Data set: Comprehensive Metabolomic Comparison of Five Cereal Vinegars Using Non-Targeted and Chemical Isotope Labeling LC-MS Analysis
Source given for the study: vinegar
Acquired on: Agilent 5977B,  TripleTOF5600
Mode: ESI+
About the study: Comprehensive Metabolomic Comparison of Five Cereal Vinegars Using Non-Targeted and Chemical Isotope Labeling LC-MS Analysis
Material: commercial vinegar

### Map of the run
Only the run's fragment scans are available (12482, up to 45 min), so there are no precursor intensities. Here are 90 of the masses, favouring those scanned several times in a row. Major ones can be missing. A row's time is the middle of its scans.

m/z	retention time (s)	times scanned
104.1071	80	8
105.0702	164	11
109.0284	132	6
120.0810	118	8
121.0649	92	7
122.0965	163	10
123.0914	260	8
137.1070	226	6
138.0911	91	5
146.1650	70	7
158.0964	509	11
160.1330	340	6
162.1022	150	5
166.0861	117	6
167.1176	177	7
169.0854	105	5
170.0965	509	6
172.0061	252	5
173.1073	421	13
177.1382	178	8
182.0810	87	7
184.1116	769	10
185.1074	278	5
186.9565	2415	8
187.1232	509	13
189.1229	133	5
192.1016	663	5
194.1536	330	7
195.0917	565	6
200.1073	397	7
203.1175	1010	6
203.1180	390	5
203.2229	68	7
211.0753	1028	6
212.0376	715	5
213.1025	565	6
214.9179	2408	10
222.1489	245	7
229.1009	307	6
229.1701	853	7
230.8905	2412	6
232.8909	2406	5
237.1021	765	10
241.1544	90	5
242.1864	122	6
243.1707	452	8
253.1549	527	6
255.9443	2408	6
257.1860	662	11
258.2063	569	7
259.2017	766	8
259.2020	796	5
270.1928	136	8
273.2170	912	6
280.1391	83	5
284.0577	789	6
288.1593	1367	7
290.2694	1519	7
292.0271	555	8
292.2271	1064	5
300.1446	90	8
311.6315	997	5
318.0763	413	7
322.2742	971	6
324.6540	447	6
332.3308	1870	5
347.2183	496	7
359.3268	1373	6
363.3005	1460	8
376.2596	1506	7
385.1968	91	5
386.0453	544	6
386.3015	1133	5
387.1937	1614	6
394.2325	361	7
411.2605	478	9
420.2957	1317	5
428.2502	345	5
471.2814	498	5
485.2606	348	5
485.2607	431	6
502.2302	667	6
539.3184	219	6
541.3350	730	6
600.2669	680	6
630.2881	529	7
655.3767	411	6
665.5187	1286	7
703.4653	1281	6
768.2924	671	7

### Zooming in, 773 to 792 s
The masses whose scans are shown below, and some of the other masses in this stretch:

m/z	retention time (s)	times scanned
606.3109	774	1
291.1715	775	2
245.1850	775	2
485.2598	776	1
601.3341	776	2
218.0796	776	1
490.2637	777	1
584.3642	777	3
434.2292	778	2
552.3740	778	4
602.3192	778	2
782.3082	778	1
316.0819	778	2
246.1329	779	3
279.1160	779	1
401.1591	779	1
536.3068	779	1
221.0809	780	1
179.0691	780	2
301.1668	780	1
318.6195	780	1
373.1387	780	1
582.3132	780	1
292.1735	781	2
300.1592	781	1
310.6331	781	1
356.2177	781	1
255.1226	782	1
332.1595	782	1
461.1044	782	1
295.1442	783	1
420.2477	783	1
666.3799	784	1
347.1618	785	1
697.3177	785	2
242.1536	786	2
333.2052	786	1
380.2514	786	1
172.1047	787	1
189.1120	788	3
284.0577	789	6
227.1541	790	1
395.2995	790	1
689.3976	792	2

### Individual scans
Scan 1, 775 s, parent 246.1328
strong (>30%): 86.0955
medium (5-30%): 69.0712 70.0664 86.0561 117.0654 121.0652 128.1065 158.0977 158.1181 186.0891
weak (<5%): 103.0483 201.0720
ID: Formula candidates: C11H20NO5+ 0.75. The first would be C11H19NO5 as [M+H]+. Assuming C11H20NO5+: fragment formulas: 158.1181 C8H16NO2+, 128.1065 C7H14NO+, 121.0652 C8H9O+, 86.0955 C5H12N+, 70.0664 C4H8N+, 69.0712 C5H9+. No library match.

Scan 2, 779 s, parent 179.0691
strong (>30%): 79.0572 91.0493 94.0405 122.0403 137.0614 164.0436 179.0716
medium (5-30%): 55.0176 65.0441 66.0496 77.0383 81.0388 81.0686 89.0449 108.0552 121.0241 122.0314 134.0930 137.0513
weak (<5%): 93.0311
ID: Tentative composition C10H11O3+. This spectrum alone may not be enough to confirm it. Much of the strong signal is not assigned to this ion.

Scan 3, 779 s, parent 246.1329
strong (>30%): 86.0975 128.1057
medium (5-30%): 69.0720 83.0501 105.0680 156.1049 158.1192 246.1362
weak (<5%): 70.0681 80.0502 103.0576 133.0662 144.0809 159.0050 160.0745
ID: Small ions: 86.0975 C5H12N+, 83.0501 C5H7O+. Formula: undetermined. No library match.

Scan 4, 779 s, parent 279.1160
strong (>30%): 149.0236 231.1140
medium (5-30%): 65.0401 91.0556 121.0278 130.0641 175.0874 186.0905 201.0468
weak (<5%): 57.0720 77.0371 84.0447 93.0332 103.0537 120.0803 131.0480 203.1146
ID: Precursor loses CH4S to 231.1140. Small ions: 91.0556 C7H7+. Formula: undetermined. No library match.

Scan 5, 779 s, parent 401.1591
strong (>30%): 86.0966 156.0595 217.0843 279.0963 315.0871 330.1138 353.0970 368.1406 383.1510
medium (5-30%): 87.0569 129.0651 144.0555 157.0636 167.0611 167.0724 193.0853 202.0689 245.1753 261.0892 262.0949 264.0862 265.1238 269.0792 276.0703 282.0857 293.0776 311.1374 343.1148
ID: Precursor loses H2O to 383.1510. Small ions: 144.0555 C8H6N3+, 86.0966 C5H12N+. Formula: undetermined. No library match.

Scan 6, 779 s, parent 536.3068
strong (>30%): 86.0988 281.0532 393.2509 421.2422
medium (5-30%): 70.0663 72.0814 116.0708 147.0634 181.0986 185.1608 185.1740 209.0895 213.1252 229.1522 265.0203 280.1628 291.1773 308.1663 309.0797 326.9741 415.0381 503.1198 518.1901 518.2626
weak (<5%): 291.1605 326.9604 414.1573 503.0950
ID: Ion C26H42N5O7+, likely [M+H]+ of C26H41N5O7; structure open. Class: Polypeptides.
Fragment ions: 70.0663 = C4H8N+; 72.0814 = C4H10N+; 116.0708 = C5H10NO2+; 181.0986 = C9H13N2O2+; 209.0895 = C5H13N4O5+; 213.1252 = C10H17N2O3+; 265.0203 = C9H5N4O6+; 280.1628 = C9H22N5O5+; 281.0532 = C10H9N4O6+; 393.2509 = C20H33N4O4+ (loss of C6H9NO3)
Chance of each structure for C26H41N5O7 [M+H]+: CCC(C)C(NC(=O)C(NC(=O)C1CCCN1C(=O)C1CCC(=O)N1)C(C)C)C(=O)N1CCCC1C(=O)O (in silico) 11%; none of these 89%

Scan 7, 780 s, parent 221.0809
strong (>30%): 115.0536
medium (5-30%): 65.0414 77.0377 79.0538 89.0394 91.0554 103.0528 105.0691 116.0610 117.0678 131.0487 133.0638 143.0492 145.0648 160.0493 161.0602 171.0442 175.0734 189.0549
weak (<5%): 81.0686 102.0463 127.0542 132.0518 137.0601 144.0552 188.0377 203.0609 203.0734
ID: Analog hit: IsoFerulic acid | COc1ccc(C=CC(=O)O)cc1O | [M+H]+ | delta +26.0157 | +C2H2. Likely C12H12O4, observed as [M+H]+. Treat the relationship as a lead only.
Fragment ions: 79.0538 = C6H7+ (loss of C6H6O4); 89.0394 = C7H5+ (loss of C5H8O4); 91.0554 = C7H7+ (loss of C5H6O4); 105.0691 = C8H9+ (loss of C4H4O4); 115.0536 = C9H7+ (loss of C3H6O4); 131.0487 = C9H7O+ (loss of C3H6O3); 143.0492 = C10H7O+ (loss of C2H6O3); 145.0648 = C10H9O+ (loss of C2H4O3); 161.0602 = C10H9O2+ (loss of C2H4O2); 171.0442 = C11H7O2+; 189.0549 = C11H9O3+ (loss of CH4O)

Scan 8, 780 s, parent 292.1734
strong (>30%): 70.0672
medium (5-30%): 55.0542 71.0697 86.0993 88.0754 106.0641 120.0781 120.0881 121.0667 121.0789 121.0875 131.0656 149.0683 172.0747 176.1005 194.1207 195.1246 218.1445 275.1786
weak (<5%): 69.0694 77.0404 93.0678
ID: Ion formula C16H23N2O3+; adduct and structure open. What was isolated is the M+1 isotope of that ion.

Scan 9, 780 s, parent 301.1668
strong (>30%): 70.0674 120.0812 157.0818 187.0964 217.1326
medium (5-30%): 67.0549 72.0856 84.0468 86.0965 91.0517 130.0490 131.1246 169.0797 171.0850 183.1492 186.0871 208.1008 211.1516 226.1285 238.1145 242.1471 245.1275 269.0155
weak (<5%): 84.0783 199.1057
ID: Small ions: 120.0812 C8H10N+, 86.0965 C5H12N+, 67.0549 C5H7+. Formula: undetermined. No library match.

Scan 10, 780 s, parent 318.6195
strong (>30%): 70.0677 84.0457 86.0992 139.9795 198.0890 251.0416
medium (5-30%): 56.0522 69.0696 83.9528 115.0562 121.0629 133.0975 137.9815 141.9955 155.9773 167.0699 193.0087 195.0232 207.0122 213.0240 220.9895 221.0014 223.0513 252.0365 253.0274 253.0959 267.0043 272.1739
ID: Small ions: 84.0457 C4H6NO+, 69.0696 C5H9+. Formula: undetermined. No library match.

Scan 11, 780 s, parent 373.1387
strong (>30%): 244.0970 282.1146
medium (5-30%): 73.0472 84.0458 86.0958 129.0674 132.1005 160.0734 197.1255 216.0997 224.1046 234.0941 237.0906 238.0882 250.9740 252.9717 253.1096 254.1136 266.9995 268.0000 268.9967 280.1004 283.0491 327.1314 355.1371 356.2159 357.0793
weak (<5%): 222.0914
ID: Precursor loses C5H7NO3 to 244.0970. Small ions: 86.0958 C5H12N+, 84.0458 C4H6NO+. Formula: undetermined. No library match.

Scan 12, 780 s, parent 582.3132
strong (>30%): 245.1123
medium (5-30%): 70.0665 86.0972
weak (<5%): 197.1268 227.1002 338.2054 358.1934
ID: Ion C27H44N5O9+, likely [M+H]+ of C27H43N5O9; structure open. Class: Polypeptides.
Fragment ions: 70.0665 = C4H8N+; 86.0972 = C5H12N+

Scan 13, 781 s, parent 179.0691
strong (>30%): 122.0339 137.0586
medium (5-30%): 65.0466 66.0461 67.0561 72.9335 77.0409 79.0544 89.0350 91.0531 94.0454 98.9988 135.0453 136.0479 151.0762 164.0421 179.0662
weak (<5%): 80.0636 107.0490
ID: Precursor loses C2H2O to 137.0586. Small ions: 79.0544 C6H7+. Formula: undetermined. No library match.

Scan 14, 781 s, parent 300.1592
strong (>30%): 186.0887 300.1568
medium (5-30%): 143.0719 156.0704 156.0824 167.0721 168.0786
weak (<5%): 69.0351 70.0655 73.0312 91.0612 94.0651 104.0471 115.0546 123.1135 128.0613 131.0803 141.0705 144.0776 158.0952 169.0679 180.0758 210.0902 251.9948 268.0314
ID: Small ions: 156.0824 C11H10N+, 115.0546 C9H7+. Formula: undetermined. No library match.

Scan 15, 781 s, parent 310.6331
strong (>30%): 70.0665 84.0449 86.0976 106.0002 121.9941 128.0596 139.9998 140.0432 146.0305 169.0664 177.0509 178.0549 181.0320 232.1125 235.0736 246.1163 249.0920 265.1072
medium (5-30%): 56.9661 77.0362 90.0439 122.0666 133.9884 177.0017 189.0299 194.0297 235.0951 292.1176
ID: Small ions: 86.0976 C5H12N+, 84.0449 C4H6NO+. Formula: undetermined. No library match.

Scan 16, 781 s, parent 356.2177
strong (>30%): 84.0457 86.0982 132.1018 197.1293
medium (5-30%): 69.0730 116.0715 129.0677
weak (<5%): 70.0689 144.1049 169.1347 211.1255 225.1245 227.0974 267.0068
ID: Ion formula C17H30N3O5+; adduct and structure open.
Fragment ions: 84.0457 = C4H6NO+; 116.0715 = C5H10NO2+; 132.1018 = C6H14NO2+; 169.1347 = C9H17N2O+ (loss of C8H13NO4); 197.1293 = C10H17N2O2+ (loss of C7H13NO3)

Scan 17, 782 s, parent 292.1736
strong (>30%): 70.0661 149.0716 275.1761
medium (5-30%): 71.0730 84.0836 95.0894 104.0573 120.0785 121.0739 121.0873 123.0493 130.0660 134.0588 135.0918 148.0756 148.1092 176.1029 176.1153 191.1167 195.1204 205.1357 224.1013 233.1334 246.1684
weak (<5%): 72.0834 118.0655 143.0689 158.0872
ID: Ion formula C16H23N2O3+; adduct and structure open. What was isolated is the M+1 isotope of that ion.

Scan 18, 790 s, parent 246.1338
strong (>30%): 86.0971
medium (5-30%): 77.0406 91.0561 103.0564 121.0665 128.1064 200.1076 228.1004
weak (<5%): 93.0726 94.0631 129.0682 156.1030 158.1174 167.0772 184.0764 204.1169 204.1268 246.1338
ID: Tentative composition C11H20NO5+. Class: Carboxylic acids and derivatives.
Fragment ions: 86.0971 = C5H12N+ (loss of C6H8O5); 128.1064 = C7H14NO+ (loss of C4H6O4); 156.1030 = C8H14NO2+ (loss of C3H6O3); 158.1174 = C8H16NO2+ (loss of C3H4O3); 246.1338 = C11H20NO5+ precursor
Chance of each structure for C11H19NO5 [M+H]+: 2-(4-carboxybutanoylamino)-4-methylpentanoic acid, CC(C)CC(NC(=O)CCCC(=O)O)C(=O)O 13%; 2-(2-acetamido-4-methylpentanoyl)oxypropanoic acid, CC(=O)NC(CC(C)C)C(=O)OC(C)C(=O)O 9%; none of these 78%

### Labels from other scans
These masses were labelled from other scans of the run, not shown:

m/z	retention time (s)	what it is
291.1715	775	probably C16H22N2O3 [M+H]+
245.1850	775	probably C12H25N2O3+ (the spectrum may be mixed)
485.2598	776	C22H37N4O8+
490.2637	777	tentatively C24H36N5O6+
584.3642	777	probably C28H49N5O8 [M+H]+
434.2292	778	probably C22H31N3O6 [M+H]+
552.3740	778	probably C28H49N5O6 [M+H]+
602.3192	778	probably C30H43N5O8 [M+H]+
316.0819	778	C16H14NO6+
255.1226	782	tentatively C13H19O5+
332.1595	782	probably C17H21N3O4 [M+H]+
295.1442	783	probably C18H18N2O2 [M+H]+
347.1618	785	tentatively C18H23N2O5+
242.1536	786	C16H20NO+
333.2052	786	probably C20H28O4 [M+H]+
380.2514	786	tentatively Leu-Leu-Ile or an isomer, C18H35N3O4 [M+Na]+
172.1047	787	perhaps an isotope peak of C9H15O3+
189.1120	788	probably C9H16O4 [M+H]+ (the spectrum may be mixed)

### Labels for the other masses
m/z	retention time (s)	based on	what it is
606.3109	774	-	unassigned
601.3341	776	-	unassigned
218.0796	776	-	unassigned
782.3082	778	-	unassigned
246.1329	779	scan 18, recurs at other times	tentatively C11H20NO5+ (perhaps background, or a peak's tail)
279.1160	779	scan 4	unassigned
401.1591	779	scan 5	unassigned
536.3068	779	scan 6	probably C26H41N5O7 [M+H]+
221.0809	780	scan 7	probably C12H12O4 [M+H]+
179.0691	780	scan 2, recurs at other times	tentatively C10H11O3+ (the spectrum may be mixed) (perhaps background, or a peak's tail)
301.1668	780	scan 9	unassigned
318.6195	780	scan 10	unassigned
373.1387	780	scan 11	unassigned
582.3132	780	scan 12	probably C27H43N5O9 [M+H]+
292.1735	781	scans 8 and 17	perhaps an isotope peak of C16H23N2O3+
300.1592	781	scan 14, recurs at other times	unassigned (perhaps background, or a peak's tail)
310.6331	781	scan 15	unassigned
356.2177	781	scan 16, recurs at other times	C17H30N3O5+ (perhaps background, or a peak's tail)
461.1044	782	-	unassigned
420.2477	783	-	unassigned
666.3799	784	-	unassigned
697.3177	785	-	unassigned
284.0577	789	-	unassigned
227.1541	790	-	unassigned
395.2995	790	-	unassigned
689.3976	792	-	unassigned